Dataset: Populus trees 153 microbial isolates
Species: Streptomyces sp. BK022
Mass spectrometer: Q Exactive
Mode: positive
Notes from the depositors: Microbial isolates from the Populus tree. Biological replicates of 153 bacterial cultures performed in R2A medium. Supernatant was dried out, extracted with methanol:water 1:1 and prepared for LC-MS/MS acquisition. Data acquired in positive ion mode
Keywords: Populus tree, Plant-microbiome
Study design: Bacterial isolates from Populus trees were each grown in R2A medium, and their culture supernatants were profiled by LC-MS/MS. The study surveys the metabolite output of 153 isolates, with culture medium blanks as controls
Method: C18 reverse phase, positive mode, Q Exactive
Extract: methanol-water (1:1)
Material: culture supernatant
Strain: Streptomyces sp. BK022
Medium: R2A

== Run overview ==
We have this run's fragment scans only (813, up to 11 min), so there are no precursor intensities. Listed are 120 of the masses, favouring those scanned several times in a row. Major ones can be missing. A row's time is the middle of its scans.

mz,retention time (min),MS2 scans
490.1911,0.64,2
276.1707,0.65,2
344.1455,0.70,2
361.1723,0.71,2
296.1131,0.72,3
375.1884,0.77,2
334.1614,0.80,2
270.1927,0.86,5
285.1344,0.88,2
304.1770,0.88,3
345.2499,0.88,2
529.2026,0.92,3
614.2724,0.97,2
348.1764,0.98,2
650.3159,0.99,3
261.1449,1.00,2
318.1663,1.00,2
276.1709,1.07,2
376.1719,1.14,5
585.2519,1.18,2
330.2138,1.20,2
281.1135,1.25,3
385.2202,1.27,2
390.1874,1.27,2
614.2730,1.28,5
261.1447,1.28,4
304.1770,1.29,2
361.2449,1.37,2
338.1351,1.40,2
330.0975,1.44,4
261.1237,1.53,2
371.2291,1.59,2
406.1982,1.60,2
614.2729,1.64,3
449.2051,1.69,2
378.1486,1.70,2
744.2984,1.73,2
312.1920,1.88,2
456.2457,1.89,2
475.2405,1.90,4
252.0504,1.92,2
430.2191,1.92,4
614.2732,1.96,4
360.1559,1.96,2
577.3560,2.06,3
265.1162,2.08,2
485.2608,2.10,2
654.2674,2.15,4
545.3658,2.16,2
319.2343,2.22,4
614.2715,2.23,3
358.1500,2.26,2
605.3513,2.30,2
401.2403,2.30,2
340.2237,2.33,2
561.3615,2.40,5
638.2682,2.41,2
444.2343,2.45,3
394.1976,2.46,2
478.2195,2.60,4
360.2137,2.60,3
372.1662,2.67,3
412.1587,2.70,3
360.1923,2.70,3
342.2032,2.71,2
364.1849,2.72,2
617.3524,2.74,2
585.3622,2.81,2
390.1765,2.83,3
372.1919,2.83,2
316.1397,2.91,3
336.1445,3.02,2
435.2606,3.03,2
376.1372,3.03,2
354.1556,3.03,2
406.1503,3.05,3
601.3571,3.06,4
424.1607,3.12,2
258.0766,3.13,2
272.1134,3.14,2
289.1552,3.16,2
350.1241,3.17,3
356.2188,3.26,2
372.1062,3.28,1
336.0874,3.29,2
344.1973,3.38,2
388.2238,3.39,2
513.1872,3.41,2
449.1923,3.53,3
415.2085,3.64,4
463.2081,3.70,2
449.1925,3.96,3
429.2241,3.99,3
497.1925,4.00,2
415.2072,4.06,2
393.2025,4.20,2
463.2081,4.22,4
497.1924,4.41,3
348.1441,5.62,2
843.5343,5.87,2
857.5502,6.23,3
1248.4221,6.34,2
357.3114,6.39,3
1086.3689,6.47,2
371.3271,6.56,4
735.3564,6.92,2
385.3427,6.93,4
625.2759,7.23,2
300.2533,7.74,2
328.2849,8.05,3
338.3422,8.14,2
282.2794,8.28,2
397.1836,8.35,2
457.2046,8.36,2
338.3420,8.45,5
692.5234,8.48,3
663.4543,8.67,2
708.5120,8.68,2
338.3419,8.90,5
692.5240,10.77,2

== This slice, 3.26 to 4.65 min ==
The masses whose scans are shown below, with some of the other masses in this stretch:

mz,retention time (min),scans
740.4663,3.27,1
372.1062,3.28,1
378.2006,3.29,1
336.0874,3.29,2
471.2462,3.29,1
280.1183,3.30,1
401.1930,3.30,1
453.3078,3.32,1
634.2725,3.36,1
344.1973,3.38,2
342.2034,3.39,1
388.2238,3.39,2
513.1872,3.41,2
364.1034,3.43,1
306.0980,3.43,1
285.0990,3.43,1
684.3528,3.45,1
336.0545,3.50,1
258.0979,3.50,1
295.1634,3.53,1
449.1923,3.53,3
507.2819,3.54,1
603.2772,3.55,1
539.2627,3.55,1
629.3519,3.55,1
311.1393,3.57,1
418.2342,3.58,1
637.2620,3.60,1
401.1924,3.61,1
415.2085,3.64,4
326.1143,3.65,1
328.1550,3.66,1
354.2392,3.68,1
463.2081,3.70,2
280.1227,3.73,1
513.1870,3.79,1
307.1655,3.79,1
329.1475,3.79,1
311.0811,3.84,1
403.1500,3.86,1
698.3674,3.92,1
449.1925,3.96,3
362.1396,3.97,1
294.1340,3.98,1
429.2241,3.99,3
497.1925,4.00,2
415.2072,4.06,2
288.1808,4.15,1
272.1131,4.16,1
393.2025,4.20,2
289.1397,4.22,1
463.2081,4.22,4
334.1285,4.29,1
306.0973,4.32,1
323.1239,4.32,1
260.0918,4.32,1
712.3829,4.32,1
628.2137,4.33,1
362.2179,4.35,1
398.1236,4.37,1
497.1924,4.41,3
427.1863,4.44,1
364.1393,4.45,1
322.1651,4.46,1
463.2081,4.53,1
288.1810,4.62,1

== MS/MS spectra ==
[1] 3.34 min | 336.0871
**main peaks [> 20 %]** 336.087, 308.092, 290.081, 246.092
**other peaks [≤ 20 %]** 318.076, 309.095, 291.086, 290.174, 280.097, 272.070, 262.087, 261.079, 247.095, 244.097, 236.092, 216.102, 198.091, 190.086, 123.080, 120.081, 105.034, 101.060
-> Ion formula probably C19H14NO5+.
Peak assignments: 246.092 C17H12NO+; 262.087 C17H12NO2+; 290.081 C18H12NO3+; 308.092 C18H14NO4+; 318.076 C19H12NO4+; 336.087 C19H14NO5+ precursor

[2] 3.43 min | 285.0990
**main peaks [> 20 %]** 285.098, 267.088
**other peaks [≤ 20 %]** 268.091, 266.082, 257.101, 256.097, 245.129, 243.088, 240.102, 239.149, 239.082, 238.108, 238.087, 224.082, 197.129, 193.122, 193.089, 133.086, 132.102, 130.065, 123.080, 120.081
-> Composition C14H13N4O3+; not identified further.
Peak assignments: 267.088 C14H11N4O2+; 285.098 C14H13N4O3+ precursor

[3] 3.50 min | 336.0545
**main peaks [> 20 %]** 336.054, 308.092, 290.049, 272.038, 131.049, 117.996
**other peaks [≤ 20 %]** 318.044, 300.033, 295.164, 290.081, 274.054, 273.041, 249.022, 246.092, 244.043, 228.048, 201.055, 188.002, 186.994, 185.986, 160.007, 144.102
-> Mass differences fit H2O to 318.044, CH2O2 to 290.049, CH2O2 + H2O to 272.038. Formula candidates: C15H14NO6S+ 0.46.

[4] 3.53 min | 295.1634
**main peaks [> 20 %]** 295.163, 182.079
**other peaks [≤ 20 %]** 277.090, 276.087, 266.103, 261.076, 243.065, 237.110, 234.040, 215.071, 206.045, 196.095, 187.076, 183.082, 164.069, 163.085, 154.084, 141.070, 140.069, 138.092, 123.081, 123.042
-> C13H24N2NaO4+; most likely C13H24N2O4 as [M+Na]+. No structure assigned. Likely class: Carboxylic acids and derivatives. Another ion of the same compound would help confirm this.
Peak assignments: 154.084 C6H13NNaO2+; 182.079 C7H13NNaO3+; 196.095 C8H15NNaO3+; 295.163 C13H24N2NaO4+ precursor

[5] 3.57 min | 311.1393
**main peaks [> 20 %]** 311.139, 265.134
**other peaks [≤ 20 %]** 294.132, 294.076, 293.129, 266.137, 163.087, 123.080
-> C18H19N2O3+; most likely C18H18N2O3 as [M+H]+. No structure assigned.
Peak assignments: 265.134 C17H17N2O+; 293.129 C18H17N2O2+; 311.139 C18H19N2O3+ precursor

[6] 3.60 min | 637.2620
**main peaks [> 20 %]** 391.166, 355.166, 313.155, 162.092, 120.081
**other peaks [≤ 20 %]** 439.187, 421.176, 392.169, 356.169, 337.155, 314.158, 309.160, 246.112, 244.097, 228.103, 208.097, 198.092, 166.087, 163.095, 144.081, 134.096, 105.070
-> Mass differences fit C12H20O10 to 313.155. Fragments with one fitting formula: 166.087 C9H12NO2+, 144.081 C10H10N+, 134.096 C9H12N+, 120.081 C8H10N+. Commonly read as 120.081 (phenylalanine immonium), though other structures fit.

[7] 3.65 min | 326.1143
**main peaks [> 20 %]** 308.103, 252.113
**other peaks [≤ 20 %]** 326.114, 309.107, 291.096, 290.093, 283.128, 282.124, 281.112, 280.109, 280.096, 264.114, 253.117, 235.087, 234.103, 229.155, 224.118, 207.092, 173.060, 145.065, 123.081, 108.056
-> C17H16N3O4+; most likely C17H15N3O4 as [M+H]+. No structure assigned.
Peak assignments: 108.056 C5H6N3+; 224.118 C14H14N3+; 252.113 C15H14N3O+; 280.109 C16H14N3O2+; 282.124 C16H16N3O2+; 290.093 C17H12N3O2+; 308.103 C17H14N3O3+; 326.114 C17H16N3O4+ precursor

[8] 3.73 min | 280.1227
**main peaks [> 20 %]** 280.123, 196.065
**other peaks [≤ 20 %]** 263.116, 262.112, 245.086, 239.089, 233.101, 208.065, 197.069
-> C12H18N5OS+; most likely C12H17N5OS as [M+H]+. No structure assigned.
Peak assignments: 196.065 C7H10N5S+; 262.112 C12H16N5S+; 280.123 C12H18N5OS+ precursor
Chance of each structure for C12H17N5OS [M+H]+: CSc1nc(NCC=C(C)CO)c2c(ncn2C)n1, p=0.19; CSc1nc(NCC=C(C)CO)c2ncn(C)c2n1 (in silico), p=0.06; CSc1nc(N(C)CC=C(C)CO)c2[nH]cnc2n1 (in silico), p=0.04; none of these, p=0.71

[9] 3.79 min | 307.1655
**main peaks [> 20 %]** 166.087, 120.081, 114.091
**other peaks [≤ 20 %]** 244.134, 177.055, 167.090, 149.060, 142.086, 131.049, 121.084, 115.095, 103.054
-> [M+H]+ of C16H22N2O4; a weak lead is Acetyl-valyl-phenylalanine, CC(=O)NC(C(=O)NC(Cc1ccccc1)C(=O)O)C(C)C or something close to it. Likely class: Carboxylic acids and derivatives.
Peak assignments: 114.091 C6H12NO+; 120.081 C8H10N+; 142.086 C7H12NO2+; 166.087 C9H12NO2+

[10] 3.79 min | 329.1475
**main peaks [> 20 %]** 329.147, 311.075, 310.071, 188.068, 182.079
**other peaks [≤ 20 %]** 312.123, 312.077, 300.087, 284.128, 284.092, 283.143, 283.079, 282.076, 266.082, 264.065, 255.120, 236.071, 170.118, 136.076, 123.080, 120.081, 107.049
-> Elutes with scan 9, and the two masses fit one molecule, C16H22N2O4, as [M+H]+ there and [M+Na]+ here. The ion is then C16H22N2NaO4+.
Peak assignments: 107.049 C7H7O+; 120.081 C8H10N+; 123.080 C8H11O+; 136.076 C8H10NO+; 170.118 C9H16NO2+; 182.079 C7H13NNaO3+; 188.068 C9H11NNaO2+; 329.147 C16H22N2NaO4+ precursor

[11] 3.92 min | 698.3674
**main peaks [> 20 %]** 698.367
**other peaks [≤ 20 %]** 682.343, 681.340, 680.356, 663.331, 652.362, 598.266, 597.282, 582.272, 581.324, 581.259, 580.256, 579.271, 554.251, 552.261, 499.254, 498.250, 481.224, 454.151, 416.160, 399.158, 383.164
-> Mass differences fit NH3 to 681.340, H2O to 680.356. Formula candidates: C32H57N3NaO10S+ 0.22.

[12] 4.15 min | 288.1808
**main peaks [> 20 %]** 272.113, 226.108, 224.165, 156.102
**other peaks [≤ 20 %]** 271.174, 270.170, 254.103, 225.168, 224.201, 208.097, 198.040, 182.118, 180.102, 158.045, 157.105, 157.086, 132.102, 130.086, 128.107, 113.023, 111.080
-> C14H26NO5+; most likely C14H25NO5 as [M+H]+. No structure assigned.
Peak assignments: 132.102 C6H14NO2+; 156.102 C8H14NO2+; 158.045 C6H8NO4+; 208.097 C11H14NO3+; 224.165 C13H22NO2+; 226.108 C11H16NO4+; 270.170 C14H24NO4+

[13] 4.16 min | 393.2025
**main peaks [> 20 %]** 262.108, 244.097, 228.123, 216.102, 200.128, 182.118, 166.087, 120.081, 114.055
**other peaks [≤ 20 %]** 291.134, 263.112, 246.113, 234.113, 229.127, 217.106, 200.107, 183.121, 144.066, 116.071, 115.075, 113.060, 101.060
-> C20H29N2O6+; most likely C20H28N2O6 as [M+H]+. No structure assigned. Likely class: Carboxylic acids and derivatives.
Peak assignments: 114.055 C5H8NO2+; 116.071 C5H10NO2+; 120.081 C8H10N+; 144.066 C6H10NO3+; 166.087 C9H12NO2+; 182.118 C10H16NO2+; 200.107 C13H14NO+; 200.128 C10H18NO3+; 216.102 C13H14NO2+; 228.123 C11H18NO4+; 244.097 C14H14NO3+; 246.113 C14H16NO3+; 262.108 C14H16NO4+; 291.134 C15H19N2O4+

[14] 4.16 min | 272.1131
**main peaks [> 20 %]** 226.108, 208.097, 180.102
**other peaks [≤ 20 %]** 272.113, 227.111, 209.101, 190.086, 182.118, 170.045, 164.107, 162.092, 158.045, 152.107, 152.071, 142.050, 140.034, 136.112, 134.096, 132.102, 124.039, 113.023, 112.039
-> Composition C12H18NO6+; not identified further. Likely class: Carboxylic acids and derivatives.
Peak assignments: 113.023 C5H5O3+; 132.102 C6H14NO2+; 158.045 C6H8NO4+; 162.092 C10H12NO+; 164.107 C10H14NO+; 180.102 C10H14NO2+; 182.118 C10H16NO2+; 208.097 C11H14NO3+; 226.108 C11H16NO4+; 272.113 C12H18NO6+ precursor

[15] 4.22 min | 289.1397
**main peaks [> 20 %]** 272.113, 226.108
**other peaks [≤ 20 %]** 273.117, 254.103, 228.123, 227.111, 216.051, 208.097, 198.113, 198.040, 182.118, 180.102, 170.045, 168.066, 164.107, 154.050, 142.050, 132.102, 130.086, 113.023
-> Composition C12H21N2O6+; not identified further. Likely class: Carboxylic acids and derivatives.
Peak assignments: 132.102 C6H14NO2+; 142.050 C6H8NO3+; 180.102 C10H14NO2+; 208.097 C11H14NO3+; 216.051 C8H10NO6+; 226.108 C11H16NO4+; 272.113 C12H18NO6+

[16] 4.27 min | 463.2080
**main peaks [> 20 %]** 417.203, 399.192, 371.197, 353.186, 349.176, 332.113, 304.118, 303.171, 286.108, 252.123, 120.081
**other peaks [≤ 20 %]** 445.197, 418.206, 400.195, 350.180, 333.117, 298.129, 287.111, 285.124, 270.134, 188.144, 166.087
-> C23H31N2O8+; most likely C23H30N2O8 as [M+H]+. No structure assigned. Likely class: Carboxylic acids and derivatives.
Peak assignments: 120.081 C8H10N+; 166.087 C9H12NO2+; 188.144 C13H18N+; 252.123 C13H18NO4+; 270.134 C13H20NO5+; 285.124 C16H17N2O3+; 286.108 C16H16NO4+; 298.129 C14H20NO6+; 303.171 C17H23N2O3+; 304.118 C16H18NO5+; 332.113 C17H18NO6+; 349.176 C18H25N2O5+; 353.186 C21H25N2O3+; 371.197 C21H27N2O4+; 399.192 C22H27N2O5+; 417.203 C22H29N2O6+; 445.197 C23H29N2O7+

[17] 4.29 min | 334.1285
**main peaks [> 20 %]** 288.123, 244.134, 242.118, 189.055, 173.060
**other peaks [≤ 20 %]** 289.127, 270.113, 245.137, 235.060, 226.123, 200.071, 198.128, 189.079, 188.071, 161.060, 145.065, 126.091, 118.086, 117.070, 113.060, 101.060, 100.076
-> C17H20NO6+; most likely C17H19NO6 as [M+H]+. No structure assigned. Likely class: Carboxylic acids and derivatives.
Peak assignments: 100.076 C5H10NO+; 117.070 C9H9+; 118.086 C5H12NO2+; 126.091 C7H12NO+; 145.065 C10H9O+; 161.060 C10H9O2+; 173.060 C11H9O2+; 188.071 C11H10NO2+; 189.055 C11H9O3+; 198.128 C14H16N+; 226.123 C15H16NO+; 242.118 C15H16NO2+; 244.134 C15H18NO2+; 270.113 C16H16NO3+; 288.123 C16H18NO4+

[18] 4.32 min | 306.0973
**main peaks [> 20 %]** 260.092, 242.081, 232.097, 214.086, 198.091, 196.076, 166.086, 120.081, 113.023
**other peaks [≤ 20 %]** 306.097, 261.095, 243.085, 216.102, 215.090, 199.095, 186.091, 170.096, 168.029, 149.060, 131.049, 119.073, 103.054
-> Composition C15H16NO6+; not identified further. Likely class: Carboxylic acids and derivatives.
Peak assignments: 103.054 C8H7+; 113.023 C5H5O3+; 120.081 C8H10N+; 131.049 C9H7O+; 166.086 C9H12NO2+; 168.029 C7H6NO4+; 170.096 C12H12N+; 186.091 C12H12NO+; 196.076 C13H10NO+; 198.091 C13H12NO+; 214.086 C13H12NO2+; 216.102 C13H14NO2+; 232.097 C13H14NO3+; 242.081 C14H12NO3+; 260.092 C14H14NO4+; 306.097 C15H16NO6+ precursor

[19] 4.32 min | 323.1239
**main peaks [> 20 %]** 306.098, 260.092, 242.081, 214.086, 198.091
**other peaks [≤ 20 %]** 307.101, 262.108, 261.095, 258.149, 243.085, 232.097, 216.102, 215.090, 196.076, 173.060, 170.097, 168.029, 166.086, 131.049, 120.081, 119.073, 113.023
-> Composition C15H19N2O6+; not identified further.
Peak assignments: 113.023 C5H5O3+; 120.081 C8H10N+; 166.086 C9H12NO2+; 170.097 C12H12N+; 196.076 C13H10NO+; 198.091 C13H12NO+; 214.086 C13H12NO2+; 232.097 C13H14NO3+; 242.081 C14H12NO3+; 260.092 C14H14NO4+; 306.098 C15H16NO6+

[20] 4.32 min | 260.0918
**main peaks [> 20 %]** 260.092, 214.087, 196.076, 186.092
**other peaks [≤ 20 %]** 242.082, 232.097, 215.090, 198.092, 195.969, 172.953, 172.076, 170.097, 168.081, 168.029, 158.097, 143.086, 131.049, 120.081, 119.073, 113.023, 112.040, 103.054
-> Composition C14H14NO4+; not identified further. Likely class: Carboxylic acids and derivatives.
Peak assignments: 103.054 C8H7+; 120.081 C8H10N+; 131.049 C9H7O+; 168.029 C7H6NO4+; 170.097 C12H12N+; 186.092 C12H12NO+; 196.076 C13H10NO+; 198.092 C13H12NO+; 214.087 C13H12NO2+; 232.097 C13H14NO3+; 242.082 C14H12NO3+; 260.092 C14H14NO4+ precursor

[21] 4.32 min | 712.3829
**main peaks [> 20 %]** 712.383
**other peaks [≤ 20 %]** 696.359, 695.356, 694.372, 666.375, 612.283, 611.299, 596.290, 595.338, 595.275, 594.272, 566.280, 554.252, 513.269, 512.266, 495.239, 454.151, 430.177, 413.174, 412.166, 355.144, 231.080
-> Mass differences fit NH3 to 695.356, H2O to 694.372.

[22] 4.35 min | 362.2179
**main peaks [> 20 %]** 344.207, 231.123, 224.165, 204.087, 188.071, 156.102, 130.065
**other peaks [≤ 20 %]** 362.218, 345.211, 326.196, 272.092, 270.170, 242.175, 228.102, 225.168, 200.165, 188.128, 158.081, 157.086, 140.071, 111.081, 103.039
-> C17H32NO7+; most likely C17H31NO7 as [M+H]+. No structure assigned. Likely class: Carboxylic acids and derivatives.
Peak assignments: 103.039 C4H7O3+; 111.081 C7H11O+; 130.065 C9H8N+; 140.071 C7H10NO2+; 156.102 C8H14NO2+; 157.086 C8H13O3+; 158.081 C7H12NO3+; 188.071 C11H10NO2+; 188.128 C9H18NO3+; 200.165 C11H22NO2+; 204.087 C8H14NO5+; 224.165 C13H22NO2+; 231.123 C11H19O5+; 242.175 C13H24NO3+; 270.170 C14H24NO4+; 326.196 C17H28NO5+; 344.207 C17H30NO6+; 362.218 C17H32NO7+ precursor

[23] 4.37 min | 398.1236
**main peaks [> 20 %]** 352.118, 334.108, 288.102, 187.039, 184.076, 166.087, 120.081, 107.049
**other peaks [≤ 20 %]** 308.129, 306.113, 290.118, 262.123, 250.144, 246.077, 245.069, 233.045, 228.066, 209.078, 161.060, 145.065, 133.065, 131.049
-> C21H20NO7+; most likely C21H19NO7 as [M+H]+. No structure assigned. Likely class: Carboxylic acids and derivatives.
Peak assignments: 107.049 C7H7O+; 120.081 C8H10N+; 131.049 C9H7O+; 133.065 C9H9O+; 145.065 C10H9O+; 161.060 C10H9O2+; 166.087 C9H12NO2+; 184.076 C12H10NO+; 187.039 C11H7O3+; 228.066 C13H10NO3+; 233.045 C12H9O5+; 245.069 C13H11NO4+•; 246.077 C13H12NO4+; 262.123 C18H16NO+; 288.102 C19H14NO2+; 290.118 C19H16NO2+; 306.113 C19H16NO3+; 308.129 C19H18NO3+; 334.108 C20H16NO4+; 352.118 C20H18NO5+

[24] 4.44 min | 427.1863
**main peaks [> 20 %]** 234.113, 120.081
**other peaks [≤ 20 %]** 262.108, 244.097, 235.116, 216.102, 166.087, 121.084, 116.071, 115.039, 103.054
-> C23H27N2O6+; most likely C23H26N2O6 as [M+H]+. No structure assigned. Likely class: Carboxylic acids and derivatives.
Peak assignments: 120.081 C8H10N+; 166.087 C9H12NO2+; 216.102 C13H14NO2+; 234.113 C13H16NO3+; 262.108 C14H16NO4+

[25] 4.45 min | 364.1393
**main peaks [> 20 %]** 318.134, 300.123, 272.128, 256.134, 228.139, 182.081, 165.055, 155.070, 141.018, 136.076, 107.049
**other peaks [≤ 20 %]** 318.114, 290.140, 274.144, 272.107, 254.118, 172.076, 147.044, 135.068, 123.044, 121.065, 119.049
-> C18H22NO7+; most likely C18H21NO7 as [M+H]+. No structure assigned.
Peak assignments: 107.049 C7H7O+; 119.049 C8H7O+; 121.065 C8H9O+; 123.044 C7H7O2+; 135.068 C8H9NO+•; 136.076 C8H10NO+; 141.018 C6H5O4+; 147.044 C9H7O2+; 155.070 C8H11O3+; 165.055 C9H9O3+; 172.076 C11H10NO+; 182.081 C9H12NO3+; 228.139 C15H18NO+; 254.118 C16H16NO2+; 256.134 C16H18NO2+; 272.128 C16H18NO3+; 274.144 C16H20NO3+; 290.140 C16H20NO4+; 300.123 C17H18NO4+; 318.134 C17H20NO5+

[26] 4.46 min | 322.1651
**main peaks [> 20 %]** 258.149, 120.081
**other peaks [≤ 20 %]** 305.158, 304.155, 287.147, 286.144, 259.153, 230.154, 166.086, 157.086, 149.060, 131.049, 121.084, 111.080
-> C17H24NO5+; most likely C17H23NO5 as [M+H]+. No structure assigned. Likely class: Carboxylic acids and derivatives.
Peak assignments: 120.081 C8H10N+; 166.086 C9H12NO2+; 258.149 C16H20NO2+; 286.144 C17H20NO3+; 304.155 C17H22NO4+

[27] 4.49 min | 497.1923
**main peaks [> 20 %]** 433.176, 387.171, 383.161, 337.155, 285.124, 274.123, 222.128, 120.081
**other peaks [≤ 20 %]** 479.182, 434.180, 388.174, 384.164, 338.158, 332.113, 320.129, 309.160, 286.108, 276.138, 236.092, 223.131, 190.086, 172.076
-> C26H29N2O8+; most likely C26H28N2O8 as [M+H]+. No structure assigned. Likely class: Carboxylic acids and derivatives.
Peak assignments: 120.081 C8H10N+; 172.076 C11H10NO+; 190.086 C11H12NO2+; 222.128 C16H16N+; 236.092 C12H14NO4+; 274.123 C19H16NO+; 276.138 C19H18NO+; 285.124 C16H17N2O3+; 286.108 C16H16NO4+; 309.160 C19H21N2O2+; 320.129 C20H18NO3+; 332.113 C17H18NO6+; 337.155 C20H21N2O3+; 383.161 C21H23N2O5+; 387.171 C24H23N2O3+; 433.176 C25H25N2O5+; 479.182 C26H27N2O7+

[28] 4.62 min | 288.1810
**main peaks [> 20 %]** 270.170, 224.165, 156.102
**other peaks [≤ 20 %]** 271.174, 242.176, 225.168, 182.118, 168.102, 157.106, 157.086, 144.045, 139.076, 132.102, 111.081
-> C14H26NO5+; most likely C14H25NO5 as [M+H]+. No structure assigned.
Peak assignments: 132.102 C6H14NO2+; 156.102 C8H14NO2+; 224.165 C13H22NO2+; 270.170 C14H24NO4+

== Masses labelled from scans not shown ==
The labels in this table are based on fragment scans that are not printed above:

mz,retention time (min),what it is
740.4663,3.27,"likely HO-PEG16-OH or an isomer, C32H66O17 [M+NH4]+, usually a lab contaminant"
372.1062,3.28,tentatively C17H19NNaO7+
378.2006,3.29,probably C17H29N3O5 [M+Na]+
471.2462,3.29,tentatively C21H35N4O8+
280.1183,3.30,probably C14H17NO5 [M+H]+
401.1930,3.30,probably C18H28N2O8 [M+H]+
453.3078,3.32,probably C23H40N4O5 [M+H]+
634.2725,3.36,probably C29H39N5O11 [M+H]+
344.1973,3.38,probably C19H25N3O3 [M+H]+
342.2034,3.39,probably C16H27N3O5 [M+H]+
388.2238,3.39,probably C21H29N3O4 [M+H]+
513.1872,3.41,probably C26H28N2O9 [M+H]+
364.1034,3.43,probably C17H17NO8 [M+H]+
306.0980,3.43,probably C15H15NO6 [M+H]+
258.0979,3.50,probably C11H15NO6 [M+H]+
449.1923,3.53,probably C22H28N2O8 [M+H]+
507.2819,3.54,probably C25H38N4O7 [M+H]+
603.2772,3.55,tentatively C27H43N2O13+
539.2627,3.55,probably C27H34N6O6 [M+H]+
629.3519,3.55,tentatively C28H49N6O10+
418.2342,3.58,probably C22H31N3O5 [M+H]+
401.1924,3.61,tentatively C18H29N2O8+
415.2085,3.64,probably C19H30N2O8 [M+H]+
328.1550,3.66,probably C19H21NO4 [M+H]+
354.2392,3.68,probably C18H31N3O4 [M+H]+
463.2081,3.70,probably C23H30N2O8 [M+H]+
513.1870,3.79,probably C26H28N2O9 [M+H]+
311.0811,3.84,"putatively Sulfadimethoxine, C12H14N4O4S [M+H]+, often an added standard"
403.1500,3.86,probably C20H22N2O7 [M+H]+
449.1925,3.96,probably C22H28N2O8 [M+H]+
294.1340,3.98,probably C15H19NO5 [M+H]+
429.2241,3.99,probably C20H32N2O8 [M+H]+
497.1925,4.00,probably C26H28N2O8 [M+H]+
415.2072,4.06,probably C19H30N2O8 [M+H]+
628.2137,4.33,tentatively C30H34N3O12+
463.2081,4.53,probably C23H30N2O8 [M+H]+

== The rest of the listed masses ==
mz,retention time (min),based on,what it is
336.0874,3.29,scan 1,tentatively C19H14NO5+
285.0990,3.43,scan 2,C14H13N4O3+
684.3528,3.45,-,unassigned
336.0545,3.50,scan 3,unassigned
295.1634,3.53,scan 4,probably C13H24N2O4 [M+Na]+
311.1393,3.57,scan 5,probably C18H18N2O3 [M+H]+
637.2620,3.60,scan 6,unassigned
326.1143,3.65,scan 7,probably C17H15N3O4 [M+H]+
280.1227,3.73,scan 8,probably C12H17N5OS [M+H]+
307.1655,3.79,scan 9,"tentatively Acetyl-valyl-phenylalanine or an isomer, C16H22N2O4 [M+H]+"
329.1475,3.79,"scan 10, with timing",probably [M+Na]+ of the molecule that gives 307.1655 (tentatively Acetyl-valyl-phenylalanine or an isomer)
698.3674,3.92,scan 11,unassigned
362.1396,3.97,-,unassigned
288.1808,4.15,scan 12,probably C14H25NO5 [M+H]+
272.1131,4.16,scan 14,C12H18NO6+
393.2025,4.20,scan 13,probably C20H28N2O6 [M+H]+
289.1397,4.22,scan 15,C12H21N2O6+
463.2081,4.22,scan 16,probably C23H30N2O8 [M+H]+
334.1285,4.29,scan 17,probably C17H19NO6 [M+H]+
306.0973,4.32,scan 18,C15H16NO6+
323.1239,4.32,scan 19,C15H19N2O6+
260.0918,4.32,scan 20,C14H14NO4+
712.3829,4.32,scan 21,unassigned
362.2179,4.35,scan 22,probably C17H31NO7 [M+H]+
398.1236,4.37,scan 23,probably C21H19NO7 [M+H]+
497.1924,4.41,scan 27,probably C26H28N2O8 [M+H]+
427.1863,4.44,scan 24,probably C23H26N2O6 [M+H]+
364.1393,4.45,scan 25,probably C18H21NO7 [M+H]+
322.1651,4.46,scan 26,probably C17H23NO5 [M+H]+
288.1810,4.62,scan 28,probably C14H25NO5 [M+H]+

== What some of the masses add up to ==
- At 3.79 min, 2 masses probably come from one molecule, tentatively Acetyl-valyl-phenylalanine or an isomer (C16H22N2O4): 307.1655 [M+H]+ and 329.1475 [M+Na]+.